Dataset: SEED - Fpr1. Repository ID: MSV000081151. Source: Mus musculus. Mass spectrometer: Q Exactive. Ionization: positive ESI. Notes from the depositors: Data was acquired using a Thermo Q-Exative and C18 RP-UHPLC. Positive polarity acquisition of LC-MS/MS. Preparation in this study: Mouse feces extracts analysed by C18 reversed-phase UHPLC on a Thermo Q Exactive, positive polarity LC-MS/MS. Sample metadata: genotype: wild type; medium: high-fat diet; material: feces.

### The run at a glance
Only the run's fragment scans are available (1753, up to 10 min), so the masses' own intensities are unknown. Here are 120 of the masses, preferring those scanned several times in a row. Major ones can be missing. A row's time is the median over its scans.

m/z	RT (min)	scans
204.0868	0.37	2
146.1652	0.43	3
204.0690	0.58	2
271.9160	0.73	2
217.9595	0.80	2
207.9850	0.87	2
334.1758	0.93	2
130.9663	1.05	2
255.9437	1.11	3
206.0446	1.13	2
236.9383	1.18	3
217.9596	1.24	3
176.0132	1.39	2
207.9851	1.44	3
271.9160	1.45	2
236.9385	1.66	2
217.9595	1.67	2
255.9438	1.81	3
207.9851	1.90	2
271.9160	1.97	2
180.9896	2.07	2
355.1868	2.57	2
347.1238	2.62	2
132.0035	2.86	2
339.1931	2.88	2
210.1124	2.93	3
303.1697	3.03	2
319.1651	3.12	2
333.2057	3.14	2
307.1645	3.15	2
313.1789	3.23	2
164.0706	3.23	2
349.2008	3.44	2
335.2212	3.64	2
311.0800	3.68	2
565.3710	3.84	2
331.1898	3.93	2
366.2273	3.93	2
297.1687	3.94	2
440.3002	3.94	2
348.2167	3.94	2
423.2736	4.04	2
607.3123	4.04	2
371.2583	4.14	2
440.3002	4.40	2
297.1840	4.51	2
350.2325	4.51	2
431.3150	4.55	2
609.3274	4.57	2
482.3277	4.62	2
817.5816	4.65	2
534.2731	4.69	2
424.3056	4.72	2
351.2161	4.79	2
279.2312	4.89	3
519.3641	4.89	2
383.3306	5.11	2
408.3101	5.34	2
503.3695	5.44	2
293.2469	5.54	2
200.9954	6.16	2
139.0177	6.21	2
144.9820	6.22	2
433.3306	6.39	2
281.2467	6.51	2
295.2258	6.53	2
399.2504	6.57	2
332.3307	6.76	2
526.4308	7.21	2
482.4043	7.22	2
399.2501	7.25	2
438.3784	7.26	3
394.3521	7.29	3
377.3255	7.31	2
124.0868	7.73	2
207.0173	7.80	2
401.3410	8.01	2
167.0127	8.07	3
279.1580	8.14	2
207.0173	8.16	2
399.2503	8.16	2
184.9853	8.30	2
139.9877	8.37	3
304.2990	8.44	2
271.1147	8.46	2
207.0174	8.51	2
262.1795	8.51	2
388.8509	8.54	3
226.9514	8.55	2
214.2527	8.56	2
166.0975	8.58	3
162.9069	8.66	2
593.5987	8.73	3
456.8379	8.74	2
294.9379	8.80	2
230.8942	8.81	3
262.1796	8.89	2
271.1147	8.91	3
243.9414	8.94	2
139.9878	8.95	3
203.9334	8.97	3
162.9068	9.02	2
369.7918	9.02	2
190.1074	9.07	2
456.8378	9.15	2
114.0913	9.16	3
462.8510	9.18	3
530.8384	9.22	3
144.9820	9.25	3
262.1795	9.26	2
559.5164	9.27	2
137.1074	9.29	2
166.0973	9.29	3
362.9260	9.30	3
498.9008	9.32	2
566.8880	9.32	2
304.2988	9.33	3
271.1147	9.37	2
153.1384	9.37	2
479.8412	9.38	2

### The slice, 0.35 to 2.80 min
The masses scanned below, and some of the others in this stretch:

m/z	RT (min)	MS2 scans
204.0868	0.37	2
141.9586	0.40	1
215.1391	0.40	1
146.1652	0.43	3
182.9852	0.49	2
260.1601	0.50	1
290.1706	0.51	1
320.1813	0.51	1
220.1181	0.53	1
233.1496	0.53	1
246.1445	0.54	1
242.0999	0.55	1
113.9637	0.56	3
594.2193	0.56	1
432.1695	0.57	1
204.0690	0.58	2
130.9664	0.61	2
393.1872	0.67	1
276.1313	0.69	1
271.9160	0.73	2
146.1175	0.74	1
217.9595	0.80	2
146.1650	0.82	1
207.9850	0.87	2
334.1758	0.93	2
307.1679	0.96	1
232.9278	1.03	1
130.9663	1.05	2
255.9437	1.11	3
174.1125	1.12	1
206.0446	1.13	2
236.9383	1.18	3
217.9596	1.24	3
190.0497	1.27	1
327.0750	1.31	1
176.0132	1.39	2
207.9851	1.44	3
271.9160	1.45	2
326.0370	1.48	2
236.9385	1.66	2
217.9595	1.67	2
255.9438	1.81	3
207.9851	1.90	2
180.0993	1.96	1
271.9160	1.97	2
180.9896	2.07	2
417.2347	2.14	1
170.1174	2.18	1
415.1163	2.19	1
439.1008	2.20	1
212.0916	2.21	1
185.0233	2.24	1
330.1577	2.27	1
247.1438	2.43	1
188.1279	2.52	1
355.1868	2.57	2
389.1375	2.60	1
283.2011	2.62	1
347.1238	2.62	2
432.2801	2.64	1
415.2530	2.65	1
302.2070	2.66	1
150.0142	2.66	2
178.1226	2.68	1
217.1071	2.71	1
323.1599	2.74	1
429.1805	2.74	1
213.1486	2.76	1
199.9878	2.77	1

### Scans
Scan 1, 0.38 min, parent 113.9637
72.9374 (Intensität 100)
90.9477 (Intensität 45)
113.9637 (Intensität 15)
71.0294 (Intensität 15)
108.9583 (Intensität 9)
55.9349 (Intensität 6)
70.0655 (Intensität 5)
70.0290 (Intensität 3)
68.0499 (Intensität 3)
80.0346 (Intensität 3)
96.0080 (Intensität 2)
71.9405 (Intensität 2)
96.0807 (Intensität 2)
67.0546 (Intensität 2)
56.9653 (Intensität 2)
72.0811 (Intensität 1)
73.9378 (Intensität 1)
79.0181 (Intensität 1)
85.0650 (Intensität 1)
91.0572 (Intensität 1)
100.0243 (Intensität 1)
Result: Likely iron adduct ion: FeC2H4NO+. (p = 0.97)

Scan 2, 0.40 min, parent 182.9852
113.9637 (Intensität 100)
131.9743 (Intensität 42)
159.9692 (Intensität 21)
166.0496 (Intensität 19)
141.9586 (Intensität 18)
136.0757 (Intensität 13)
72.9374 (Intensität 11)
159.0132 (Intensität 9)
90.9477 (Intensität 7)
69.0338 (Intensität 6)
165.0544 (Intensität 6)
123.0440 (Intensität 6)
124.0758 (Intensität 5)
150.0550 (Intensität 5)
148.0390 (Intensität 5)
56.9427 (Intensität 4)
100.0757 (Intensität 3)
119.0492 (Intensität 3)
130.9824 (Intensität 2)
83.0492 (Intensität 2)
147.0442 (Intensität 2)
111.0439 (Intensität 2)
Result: Likely inorganic or metal-containing ion. (p = 0.80)

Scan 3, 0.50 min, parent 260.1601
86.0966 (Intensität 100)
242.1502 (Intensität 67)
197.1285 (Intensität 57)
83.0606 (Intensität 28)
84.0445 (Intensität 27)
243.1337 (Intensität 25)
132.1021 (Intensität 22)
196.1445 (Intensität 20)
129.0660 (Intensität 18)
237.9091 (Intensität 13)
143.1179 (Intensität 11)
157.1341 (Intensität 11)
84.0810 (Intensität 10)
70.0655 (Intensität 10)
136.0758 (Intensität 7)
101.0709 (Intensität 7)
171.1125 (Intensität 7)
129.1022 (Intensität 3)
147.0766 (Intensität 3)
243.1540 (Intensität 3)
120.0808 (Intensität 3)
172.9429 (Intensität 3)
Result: Likely formula C11H21N3O4 ([M+H]+, ion C11H22N3O4+). (p = 0.98). Class: Carboxylic acids and derivatives.
Candidates for C11H21N3O4 [M+H]+, with the chance of each:
  Gln-Ile, CCC(C)C(NC(=O)C(N)CCC(N)=O)C(=O)O: 10%
  Gln-Leu, CC(C)CC(NC(=O)C(N)CCC(N)=O)C(=O)O: 6%
  none of these: 84%
Assigned peaks:
  70.0655 C4H8N+
  83.0606 C4H7N2+
  84.0445 C4H6NO+
  84.0810 C5H10N+
  86.0966 C5H12N+
  101.0709 C4H9N2O+
  129.0660 C5H9N2O2+
  132.1021 C6H14NO2+
  136.0758 C8H10NO+
  143.1179 C7H15N2O+
  157.1341 C8H17N2O+
  171.1125 C8H15N2O2+ (C3H7NO2 lost)
  196.1445 C10H18N3O+ (CH2O2 + H2O lost)
  197.1285 C10H17N2O2+ (CH5NO2 lost)
  242.1502 C11H20N3O3+ (H2O lost)
  243.1337 C11H19N2O4+ (NH3 lost)

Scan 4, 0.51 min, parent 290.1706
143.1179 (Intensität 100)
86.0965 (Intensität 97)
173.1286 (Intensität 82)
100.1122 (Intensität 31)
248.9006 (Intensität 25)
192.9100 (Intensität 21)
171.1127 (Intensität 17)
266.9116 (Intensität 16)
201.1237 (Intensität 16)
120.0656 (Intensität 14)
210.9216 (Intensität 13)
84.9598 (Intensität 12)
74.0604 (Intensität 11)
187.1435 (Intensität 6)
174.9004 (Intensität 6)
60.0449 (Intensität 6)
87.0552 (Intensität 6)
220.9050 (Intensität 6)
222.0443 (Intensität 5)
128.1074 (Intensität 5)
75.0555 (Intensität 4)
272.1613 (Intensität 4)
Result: Likely formula C12H23N3O5 ([M+H]+, ion C12H24N3O5+). (p = 0.95). Class: Carboxylic acids and derivatives.
Candidates for C12H23N3O5 [M+H]+, with the chance of each:
  Leu-Ser-Ala, CC(C)CC(N)C(=O)NC(CO)C(=O)NC(C)C(=O)O: 8%
  Ser-Leu-Ala, CC(C)CC(NC(=O)C(N)CO)C(=O)NC(C)C(=O)O: 7%
  Gly-Leu-Thr, CC(C)CC(NC(=O)CN)C(=O)NC(C(=O)O)C(C)O: 6%
  none of these: 79%
Assigned peaks:
  60.0449 C2H6NO+
  74.0604 C3H8NO+
  75.0555 C2H7N2O+
  86.0965 C5H12N+
  87.0552 C3H7N2O+
  100.1122 C6H14N+
  120.0656 C4H10NO3+
  128.1074 C7H14NO+
  143.1179 C7H15N2O+
  171.1127 C8H15N2O2+
  173.1286 C8H17N2O2+
  187.1435 C9H19N2O2+
  201.1237 C9H17N2O3+ (C3H7NO2 lost)
  272.1613 C12H22N3O4+ (H2O lost)

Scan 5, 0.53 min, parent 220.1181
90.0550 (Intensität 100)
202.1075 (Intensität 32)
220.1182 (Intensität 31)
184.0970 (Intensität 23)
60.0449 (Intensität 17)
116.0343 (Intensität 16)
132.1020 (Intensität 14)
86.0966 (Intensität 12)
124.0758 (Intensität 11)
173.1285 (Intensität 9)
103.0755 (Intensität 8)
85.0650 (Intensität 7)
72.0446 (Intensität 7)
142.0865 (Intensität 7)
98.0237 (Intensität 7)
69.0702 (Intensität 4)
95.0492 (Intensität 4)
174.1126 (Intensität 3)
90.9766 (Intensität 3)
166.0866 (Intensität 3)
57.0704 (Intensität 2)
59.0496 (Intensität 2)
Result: [M+H]+, C9H17NO5, C(=O)(NCCC(=O)O)C(O)C(C)(C)CO, pantothenic acid [level 2] Isomers are not excluded. Compound class: Organic oxygen compounds > Organooxygen compounds.
Assigned peaks:
  57.0704 C4H9+
  59.0496 C3H7O+
  69.0702 C5H9+
  72.0446 C3H6NO+
  85.0650 C5H9O+
  86.0966 C5H12N+
  90.0550 C3H8NO2+
  95.0492 C6H7O+
  98.0237 C4H4NO2+
  103.0755 C5H11O2+ from *C(O)C(C)(C)CO
  116.0343 C4H6NO3+ from *C(=O)NCCC(=O)O
  124.0758 C7H10NO+
  142.0865 C7H12NO2+ (C2H6O3 lost)
  166.0866 C9H12NO2+ (3 H2O lost)
  174.1126 C8H16NO3+ (CH2O2 lost)
  184.0970 C9H14NO3+ (2 H2O lost)
  202.1075 C9H16NO4+ (H2O lost)
  220.1182 C9H18NO5+ precursor

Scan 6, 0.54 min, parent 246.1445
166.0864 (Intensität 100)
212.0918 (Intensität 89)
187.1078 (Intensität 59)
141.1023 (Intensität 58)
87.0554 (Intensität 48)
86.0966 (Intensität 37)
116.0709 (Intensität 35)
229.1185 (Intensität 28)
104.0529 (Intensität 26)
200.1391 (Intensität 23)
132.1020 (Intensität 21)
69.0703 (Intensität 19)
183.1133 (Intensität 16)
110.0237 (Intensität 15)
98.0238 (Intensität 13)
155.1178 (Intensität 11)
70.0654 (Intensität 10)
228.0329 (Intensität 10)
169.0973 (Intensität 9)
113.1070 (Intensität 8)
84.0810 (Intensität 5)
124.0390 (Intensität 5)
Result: Likely formula C10H19N3O4 ([M+H]+, ion C10H20N3O4+). (p = 0.99). Class: Carboxylic acids and derivatives.
Candidates for C10H19N3O4 [M+H]+, with the chance of each:
  Asparaginyl-Isoleucine, CCC(C)C(NC(=O)C(N)CC(N)=O)C(=O)O: 11%
  Asn-Leu, CC(C)CC(NC(=O)C(N)CC(N)=O)C(=O)O: 5%
  none of these: 84%
Assigned peaks:
  69.0703 C5H9+
  70.0654 C4H8N+
  84.0810 C5H10N+
  86.0966 C5H12N+
  87.0554 C3H7N2O+
  98.0238 C4H4NO2+
  110.0237 C5H4NO2+
  113.1070 C6H13N2+
  116.0709 C5H10NO2+
  124.0390 C6H6NO2+
  132.1020 C6H14NO2+
  141.1023 C7H13N2O+
  155.1178 C8H15N2O+ (C2H5NO3 lost)
  166.0864 C9H12NO2+
  169.0973 C8H13N2O2+ (C2H7NO2 lost)
  183.1133 C9H15N2O2+ (CH5NO2 lost)
  187.1078 C8H15N2O3+ (C2H5NO lost)
  200.1391 C9H18N3O2+ (CH2O2 lost)
  229.1185 C10H17N2O4+ (NH3 lost)

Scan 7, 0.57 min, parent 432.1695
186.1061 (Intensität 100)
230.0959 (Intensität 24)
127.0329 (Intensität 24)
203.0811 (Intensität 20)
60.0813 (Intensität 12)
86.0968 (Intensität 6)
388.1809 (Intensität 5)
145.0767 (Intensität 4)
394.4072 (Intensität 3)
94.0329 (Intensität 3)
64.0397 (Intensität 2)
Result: Fragments with one fitting formula: 86.0968 C5H12N+, 60.0813 C3H10N+. No formula scored well. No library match.

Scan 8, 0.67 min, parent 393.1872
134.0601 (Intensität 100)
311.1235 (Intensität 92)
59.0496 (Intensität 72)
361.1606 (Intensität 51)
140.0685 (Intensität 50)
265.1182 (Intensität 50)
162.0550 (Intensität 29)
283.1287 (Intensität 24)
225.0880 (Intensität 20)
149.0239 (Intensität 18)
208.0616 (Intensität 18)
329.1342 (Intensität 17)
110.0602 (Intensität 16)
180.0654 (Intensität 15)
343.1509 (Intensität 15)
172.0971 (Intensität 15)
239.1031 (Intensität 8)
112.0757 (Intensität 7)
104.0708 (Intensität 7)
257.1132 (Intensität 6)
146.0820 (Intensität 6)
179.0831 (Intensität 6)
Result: Losses from the precursor: CH4O to 361.1606. Fragments with one fitting formula: 172.0971 C8H14NO3+, 146.0820 C6H12NO3+, 112.0757 C6H10NO+, 110.0602 C6H8NO+, 104.0708 C4H10NO2+, 59.0496 C3H7O+. No formula scored well. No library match.

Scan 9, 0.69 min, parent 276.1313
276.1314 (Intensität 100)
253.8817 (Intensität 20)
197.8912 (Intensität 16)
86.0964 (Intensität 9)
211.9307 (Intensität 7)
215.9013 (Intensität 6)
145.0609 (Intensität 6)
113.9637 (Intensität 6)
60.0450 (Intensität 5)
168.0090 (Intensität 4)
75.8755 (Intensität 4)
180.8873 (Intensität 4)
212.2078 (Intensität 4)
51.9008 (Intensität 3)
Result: The ion is C12H19N3NaO3+. This ion alone may not settle the call.

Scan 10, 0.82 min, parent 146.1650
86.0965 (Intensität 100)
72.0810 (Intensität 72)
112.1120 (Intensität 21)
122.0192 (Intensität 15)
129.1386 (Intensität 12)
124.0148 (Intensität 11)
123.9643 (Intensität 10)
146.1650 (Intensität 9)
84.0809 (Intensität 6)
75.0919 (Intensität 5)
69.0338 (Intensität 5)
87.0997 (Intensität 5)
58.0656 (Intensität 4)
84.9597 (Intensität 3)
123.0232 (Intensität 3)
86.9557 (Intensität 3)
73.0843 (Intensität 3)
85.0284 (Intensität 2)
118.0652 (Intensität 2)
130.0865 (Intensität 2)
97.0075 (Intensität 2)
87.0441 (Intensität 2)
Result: [M+H]+ of C7H19N3, probably spermidine, NCCCCNCCCN. (p = 0.87). Class: Organonitrogen compounds.
Candidates for C7H19N3 [M+H]+, with the chance of each:
  spermidine, NCCCCNCCCN: 87%
  none of these: 13%
Assigned peaks:
  58.0656 C3H8N+ (C4H12N2 lost)
  72.0810 C4H10N+ from *CCCCN
  75.0919 C3H11N2+ (C4H9N lost)
  86.0965 C5H12N+ (C2H8N2 lost)
  129.1386 C7H17N2+ (NH3 lost)
  146.1650 C7H20N3+ precursor

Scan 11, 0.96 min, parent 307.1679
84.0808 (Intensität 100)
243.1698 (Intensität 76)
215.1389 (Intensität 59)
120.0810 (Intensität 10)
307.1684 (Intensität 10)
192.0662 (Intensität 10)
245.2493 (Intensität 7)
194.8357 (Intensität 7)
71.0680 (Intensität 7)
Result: Candidate ion formulas, none certain: C13H27N2O4S+ 0.57. If right, neutral C13H26N2O4S, [M+H]+. If C13H27N2O4S+: fragments: 243.1698 C12H23N2O3+, 215.1389 C10H19N2O3+, 120.0810 C8H10N+, 84.0808 C5H10N+. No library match.

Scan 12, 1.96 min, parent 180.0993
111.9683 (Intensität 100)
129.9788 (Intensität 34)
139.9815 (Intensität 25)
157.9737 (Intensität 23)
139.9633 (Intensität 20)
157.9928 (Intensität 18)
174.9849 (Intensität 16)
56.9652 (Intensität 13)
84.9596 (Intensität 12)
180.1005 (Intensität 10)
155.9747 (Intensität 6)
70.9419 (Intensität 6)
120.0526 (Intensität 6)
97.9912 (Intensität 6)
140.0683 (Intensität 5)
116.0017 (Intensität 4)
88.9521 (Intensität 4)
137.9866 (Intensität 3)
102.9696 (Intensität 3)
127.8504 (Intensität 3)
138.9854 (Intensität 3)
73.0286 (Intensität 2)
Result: The ion is C8H15NNaO2+. This ion alone may not settle the call. Much of the strong signal is not assigned to this ion.

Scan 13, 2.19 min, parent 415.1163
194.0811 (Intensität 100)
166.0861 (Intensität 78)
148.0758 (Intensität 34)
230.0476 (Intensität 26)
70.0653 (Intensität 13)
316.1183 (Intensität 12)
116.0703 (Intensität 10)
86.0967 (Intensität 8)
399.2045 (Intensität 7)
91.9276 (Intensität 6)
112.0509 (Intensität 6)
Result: Candidate ion formulas, none certain: C17H23N2O8S+ 0.50; C19H20N4O5P+ 0.08. If C17H23N2O8S+: peaks explained: 316.1183 C17H18NO5+, 230.0476 C9H12NO4S+, 194.0811 C10H12NO3+, 166.0861 C9H12NO2+, 148.0758 C9H10NO+, 116.0703 C5H10NO2+, 86.0967 C5H12N+, 70.0653 C4H8N+. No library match.

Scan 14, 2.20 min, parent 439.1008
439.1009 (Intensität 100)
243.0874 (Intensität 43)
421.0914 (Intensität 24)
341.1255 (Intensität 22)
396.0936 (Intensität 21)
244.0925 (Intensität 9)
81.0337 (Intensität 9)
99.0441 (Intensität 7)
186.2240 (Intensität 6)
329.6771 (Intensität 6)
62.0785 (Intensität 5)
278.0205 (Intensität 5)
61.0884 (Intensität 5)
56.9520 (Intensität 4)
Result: Likely formula C17H19N4O8P ([M+H]+, ion C17H20N4O8P+). (p = 0.80). Class: Pteridines and derivatives.
Candidates, with the chance of each:
  Cc1cc2nc3c(O)nc(=O)nc-3n(CC(O)C(O)C3COP(=O)(O)O3)c2cc1C as [M+H]+: 29%
  flavin mononucleotide, Cc1cc2nc3c(O)nc(=O)nc-3n(CC(O)C(O)C(O)COP(=O)(O)O)c2cc1C as [M+H-H2O]+: 28%
  none of these: 43%
Assigned peaks:
  81.0337 C5H5O+
  99.0441 C5H7O2+
  341.1255 C17H17N4O4+ (H3PO4 lost)
  396.0936 C16H19N3O7P+ (HNCO lost)
  421.0914 C17H18N4O7P+ (H2O lost)
  439.1009 C17H20N4O8P+ precursor

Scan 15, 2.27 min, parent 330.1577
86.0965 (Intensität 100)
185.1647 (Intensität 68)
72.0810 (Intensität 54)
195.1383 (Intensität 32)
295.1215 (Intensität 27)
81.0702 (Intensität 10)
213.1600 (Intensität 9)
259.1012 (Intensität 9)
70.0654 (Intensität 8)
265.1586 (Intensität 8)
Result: Losses from the precursor: H2O + NH3 to 295.1215. Fragments with one fitting formula: 86.0965 C5H12N+, 81.0702 C6H9+, 72.0810 C4H10N+, 70.0654 C4H8N+. Candidate ion formulas, none certain: C14H25N3O4P+ 0.10. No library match.

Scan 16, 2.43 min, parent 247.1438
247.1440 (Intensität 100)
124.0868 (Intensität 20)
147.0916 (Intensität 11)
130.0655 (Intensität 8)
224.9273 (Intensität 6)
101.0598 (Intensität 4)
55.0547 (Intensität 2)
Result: The ion is C14H19N2O2+. This scan alone may not settle the call.

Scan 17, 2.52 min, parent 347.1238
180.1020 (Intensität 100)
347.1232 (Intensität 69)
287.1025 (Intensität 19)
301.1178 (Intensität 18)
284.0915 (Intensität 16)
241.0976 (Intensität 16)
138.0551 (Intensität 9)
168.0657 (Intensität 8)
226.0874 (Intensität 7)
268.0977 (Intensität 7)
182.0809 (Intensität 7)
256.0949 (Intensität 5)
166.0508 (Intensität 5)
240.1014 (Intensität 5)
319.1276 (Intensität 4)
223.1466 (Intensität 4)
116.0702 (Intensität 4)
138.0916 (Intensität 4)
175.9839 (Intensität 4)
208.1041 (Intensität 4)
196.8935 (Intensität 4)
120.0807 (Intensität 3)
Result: Likely formula C17H18N2O6 ([M+H]+, ion C17H19N2O6+). (p = 0.92).
Candidates for C17H18N2O6 [M+H]+, with the chance of each:
  Nifedipine, COC(=O)C1=C(C)NC(C)=C(C(=O)OC)C1c1ccccc1[N+](=O)[O-]: 27%
  Miraxanthin V, O=C(O)C1=CC(=CC=NCCc2ccc(O)c(O)c2)CC(C(=O)O)N1: 25%
  none of these: 48%
Assigned peaks:
  116.0702 C5H10NO2+
  138.0551 C7H8NO2+
  138.0916 C8H12NO+
  166.0508 C8H8NO3+
  168.0657 C8H10NO3+
  180.1020 C10H14NO2+
  182.0809 C9H12NO3+
  240.1014 C15H14NO2+
  241.0976 C14H13N2O2+
  268.0977 C16H14NO3+ (CH5NO3 lost)
  284.0915 C16H14NO4+ (CH5NO2 lost)
  287.1025 C15H15N2O4+ (C2H4O2 lost)
  301.1178 C16H17N2O4+ (CH2O2 lost)
  319.1276 C16H19N2O5+ (CO lost)
  347.1232 C17H19N2O6+ precursor

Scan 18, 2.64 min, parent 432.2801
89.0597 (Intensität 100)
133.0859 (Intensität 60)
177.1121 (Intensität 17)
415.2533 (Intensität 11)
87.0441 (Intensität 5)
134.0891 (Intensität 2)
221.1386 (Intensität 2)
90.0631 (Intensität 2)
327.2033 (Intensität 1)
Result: [M+NH4]+ of C18H38O10, probably Nonaethylene glycol, OCCOCCOCCOCCOCCOCCOCCOCCOCCO. (p = 0.88). Class: Organooxygen compounds.
Candidates for C18H38O10 [M+NH4]+, with the chance of each:
  Nonaethylene glycol, OCCOCCOCCOCCOCCOCCOCCOCCOCCO: 88%
  none of these: 12%
Assigned peaks:
  87.0441 C4H7O2+
  89.0597 C4H9O2+ from *CCOCCO
  133.0859 C6H13O3+ from *CCOCCOCCO
  177.1121 C8H17O4+ from *CCOCCOCCOCCO
  415.2533 C18H39O10+ (NH3 lost)

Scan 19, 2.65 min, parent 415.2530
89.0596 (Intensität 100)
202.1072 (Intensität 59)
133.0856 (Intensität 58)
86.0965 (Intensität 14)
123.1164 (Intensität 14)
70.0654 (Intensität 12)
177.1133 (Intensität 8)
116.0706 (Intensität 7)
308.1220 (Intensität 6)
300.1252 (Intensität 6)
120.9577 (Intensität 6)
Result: Appears at about the same time as scan 18, and together they fit one molecule, C18H38O10, as [M+NH4]+ there and [M+H]+ here. Going by this scan only: Fragments with one fitting formula: 123.1164 C9H15+, 116.0706 C5H10NO2+, 89.0596 C4H9O2+, 86.0965 C5H12N+, 70.0654 C4H8N+. No formula scored well. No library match.

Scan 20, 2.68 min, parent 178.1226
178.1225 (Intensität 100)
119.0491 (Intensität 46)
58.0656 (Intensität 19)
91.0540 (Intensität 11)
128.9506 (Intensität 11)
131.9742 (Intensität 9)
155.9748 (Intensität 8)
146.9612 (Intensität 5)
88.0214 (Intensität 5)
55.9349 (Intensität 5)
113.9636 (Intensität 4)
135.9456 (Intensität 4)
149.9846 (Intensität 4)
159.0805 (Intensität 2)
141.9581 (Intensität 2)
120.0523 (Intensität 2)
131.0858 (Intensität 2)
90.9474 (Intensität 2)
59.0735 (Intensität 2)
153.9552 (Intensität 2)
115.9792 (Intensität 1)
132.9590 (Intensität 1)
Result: The ion is C11H16NO+. (p = 1.00).
Candidates for C11H16NO [M]+, with the chance of each:
  (2-formylphenyl)methyl-trimethylazanium, C[N+](C)(C)Cc1ccccc1C=O: 28%
  trimethyl(phenacyl)azanium, C[N+](C)(C)CC(=O)c1ccccc1: 17%
  (3-formylphenyl)methyl-trimethylazanium, C[N+](C)(C)Cc1cccc(C=O)c1: 11%
  (4-formylphenyl)methyl-trimethylazanium, C[N+](C)(C)Cc1ccc(C=O)cc1: 7%
  none of these: 37%
Assigned peaks:
  58.0656 C3H8N+
  91.0540 C7H7+ (C4H9NO lost)
  119.0491 C8H7O+ (C3H9N lost)
  178.1225 C11H16NO+ precursor

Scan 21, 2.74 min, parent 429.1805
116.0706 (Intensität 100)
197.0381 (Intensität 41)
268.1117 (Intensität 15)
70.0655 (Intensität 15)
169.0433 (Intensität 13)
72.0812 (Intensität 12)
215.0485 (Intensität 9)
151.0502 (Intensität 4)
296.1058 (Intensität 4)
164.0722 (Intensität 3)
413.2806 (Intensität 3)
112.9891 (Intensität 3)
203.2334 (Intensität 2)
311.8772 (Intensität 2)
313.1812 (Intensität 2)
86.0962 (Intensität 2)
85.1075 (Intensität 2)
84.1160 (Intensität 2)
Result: Tentative composition C18H29N4O6S+. (p = 0.66).
Assigned peaks:
  70.0655 C4H8N+
  72.0812 C4H10N+
  116.0706 C5H10NO2+
  151.0502 C7H7N2O2+
  169.0433 C7H9N2OS+
  268.1117 C12H18N3O2S+

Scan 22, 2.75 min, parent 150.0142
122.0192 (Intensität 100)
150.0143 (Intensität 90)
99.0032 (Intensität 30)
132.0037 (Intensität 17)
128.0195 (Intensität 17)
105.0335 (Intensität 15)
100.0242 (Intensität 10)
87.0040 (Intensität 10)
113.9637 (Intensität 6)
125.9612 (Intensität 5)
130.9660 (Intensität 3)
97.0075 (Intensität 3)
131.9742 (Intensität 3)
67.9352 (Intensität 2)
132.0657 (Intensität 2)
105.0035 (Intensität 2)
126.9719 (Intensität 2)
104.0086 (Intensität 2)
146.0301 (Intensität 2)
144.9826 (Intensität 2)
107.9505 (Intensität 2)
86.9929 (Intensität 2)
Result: Losses from the precursor: H2O to 132.0037, CO to 122.0192. No formula scored well. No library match.

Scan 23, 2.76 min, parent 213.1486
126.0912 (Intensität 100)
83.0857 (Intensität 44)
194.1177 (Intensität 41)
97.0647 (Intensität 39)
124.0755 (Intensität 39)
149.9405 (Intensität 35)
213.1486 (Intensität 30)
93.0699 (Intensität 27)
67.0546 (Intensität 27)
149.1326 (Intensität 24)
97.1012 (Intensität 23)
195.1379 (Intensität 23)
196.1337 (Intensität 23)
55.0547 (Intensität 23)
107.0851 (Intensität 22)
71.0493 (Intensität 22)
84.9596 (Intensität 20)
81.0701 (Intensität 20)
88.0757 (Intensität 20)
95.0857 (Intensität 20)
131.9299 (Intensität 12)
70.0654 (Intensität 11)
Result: Losses from the precursor: H2O to 195.1379, CH2O2 + H2O to 149.1326. Fragments with one fitting formula: 149.1326 C11H17+, 107.0851 C8H11+, 97.1012 C7H13+, 97.0647 C6H9O+, 95.0857 C7H11+, 93.0699 C7H9+, 83.0857 C6H11+, 81.0701 C6H9+, 71.0493 C4H7O+, 67.0546 C5H7+, 55.0547 C4H7+. No formula scored well. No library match.

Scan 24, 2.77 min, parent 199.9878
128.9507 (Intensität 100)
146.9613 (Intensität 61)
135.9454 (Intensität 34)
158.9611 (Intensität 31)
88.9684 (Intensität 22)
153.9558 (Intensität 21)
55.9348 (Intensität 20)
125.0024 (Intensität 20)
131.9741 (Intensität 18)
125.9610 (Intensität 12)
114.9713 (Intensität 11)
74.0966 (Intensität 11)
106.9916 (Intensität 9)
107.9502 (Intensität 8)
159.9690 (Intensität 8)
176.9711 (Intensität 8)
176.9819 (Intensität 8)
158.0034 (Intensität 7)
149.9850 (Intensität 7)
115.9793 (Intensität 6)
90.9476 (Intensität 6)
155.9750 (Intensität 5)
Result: Likely inorganic or metal-containing ion. (p = 0.80)

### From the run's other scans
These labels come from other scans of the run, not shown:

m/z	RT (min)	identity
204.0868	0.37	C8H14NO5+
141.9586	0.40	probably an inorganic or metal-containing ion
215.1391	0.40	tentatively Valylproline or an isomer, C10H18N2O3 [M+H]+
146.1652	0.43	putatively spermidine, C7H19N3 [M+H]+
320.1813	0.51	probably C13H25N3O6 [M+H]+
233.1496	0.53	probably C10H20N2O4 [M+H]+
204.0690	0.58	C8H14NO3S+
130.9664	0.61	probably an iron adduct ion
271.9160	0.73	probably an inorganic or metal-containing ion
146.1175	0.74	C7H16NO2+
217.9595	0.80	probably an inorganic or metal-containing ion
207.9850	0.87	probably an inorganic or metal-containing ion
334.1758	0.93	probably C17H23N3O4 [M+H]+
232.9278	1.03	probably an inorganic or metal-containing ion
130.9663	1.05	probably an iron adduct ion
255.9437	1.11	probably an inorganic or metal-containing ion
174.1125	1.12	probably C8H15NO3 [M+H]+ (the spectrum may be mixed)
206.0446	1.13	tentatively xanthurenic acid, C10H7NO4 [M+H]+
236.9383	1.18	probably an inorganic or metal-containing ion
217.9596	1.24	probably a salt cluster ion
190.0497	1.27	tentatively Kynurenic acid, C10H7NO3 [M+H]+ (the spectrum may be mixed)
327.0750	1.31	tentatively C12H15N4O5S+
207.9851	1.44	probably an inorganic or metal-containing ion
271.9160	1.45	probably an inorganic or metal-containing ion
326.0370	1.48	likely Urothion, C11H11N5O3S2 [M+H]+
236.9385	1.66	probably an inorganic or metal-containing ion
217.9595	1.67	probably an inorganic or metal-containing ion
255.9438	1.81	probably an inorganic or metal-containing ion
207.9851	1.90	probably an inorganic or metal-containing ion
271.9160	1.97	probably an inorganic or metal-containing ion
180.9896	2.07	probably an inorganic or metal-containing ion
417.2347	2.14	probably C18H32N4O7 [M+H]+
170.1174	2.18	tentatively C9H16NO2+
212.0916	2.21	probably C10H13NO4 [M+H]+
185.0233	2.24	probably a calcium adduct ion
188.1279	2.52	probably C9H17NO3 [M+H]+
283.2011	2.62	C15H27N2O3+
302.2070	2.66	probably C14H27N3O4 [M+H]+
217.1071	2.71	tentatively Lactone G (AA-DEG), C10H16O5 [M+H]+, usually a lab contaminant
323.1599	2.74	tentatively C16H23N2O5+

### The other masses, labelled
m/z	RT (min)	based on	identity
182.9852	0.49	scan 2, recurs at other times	probably an inorganic or metal-containing ion (perhaps background, or a peak's tail)
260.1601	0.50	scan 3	probably C11H21N3O4 [M+H]+
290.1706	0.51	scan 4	probably C12H23N3O5 [M+H]+
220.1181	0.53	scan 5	putatively pantothenic acid, C9H17NO5 [M+H]+
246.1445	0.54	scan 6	probably C10H19N3O4 [M+H]+
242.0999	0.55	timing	probably [M+Na]+ of the molecule that gives 220.1181 (putatively pantothenic acid)
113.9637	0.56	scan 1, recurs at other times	probably an iron adduct ion (perhaps background, or a peak's tail)
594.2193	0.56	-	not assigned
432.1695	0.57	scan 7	not assigned
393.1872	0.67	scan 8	not assigned
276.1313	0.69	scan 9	probably C12H19N3NaO3+
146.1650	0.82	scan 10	likely spermidine, C7H19N3 [M+H]+
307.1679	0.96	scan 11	not assigned
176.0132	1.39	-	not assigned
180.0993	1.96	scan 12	probably C8H15NNaO2+ (the spectrum may be mixed)
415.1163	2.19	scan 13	not assigned
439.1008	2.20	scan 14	probably C17H19N4O8P [M+H]+
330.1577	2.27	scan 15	not assigned
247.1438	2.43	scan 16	probably C14H19N2O2+
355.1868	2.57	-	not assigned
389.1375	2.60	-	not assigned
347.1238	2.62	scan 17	probably C17H18N2O6 [M+H]+
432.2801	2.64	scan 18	likely Nonaethylene glycol, C18H38O10 [M+NH4]+, usually a lab contaminant
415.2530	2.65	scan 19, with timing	probably [M+H]+ of the molecule that gives 432.2801 (likely Nonaethylene glycol), usually a lab contaminant
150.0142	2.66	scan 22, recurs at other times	not assigned (perhaps background, or a peak's tail)
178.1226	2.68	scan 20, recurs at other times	C11H16NO+ (perhaps background, or a peak's tail)
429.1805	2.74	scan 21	tentatively C18H29N4O6S+
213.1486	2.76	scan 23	not assigned
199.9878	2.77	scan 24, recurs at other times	probably an inorganic or metal-containing ion (perhaps background, or a peak's tail)

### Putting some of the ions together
- At 0.53 min, 2 masses probably come from one molecule, putatively pantothenic acid (C9H17NO5): 220.1181 [M+H]+ and 242.0999 [M+Na]+.
- At 2.64 min, 2 masses probably come from one molecule, likely Nonaethylene glycol (C18H38O10), usually a lab contaminant: 432.2801 [M+NH4]+ and 415.2530 [M+H]+.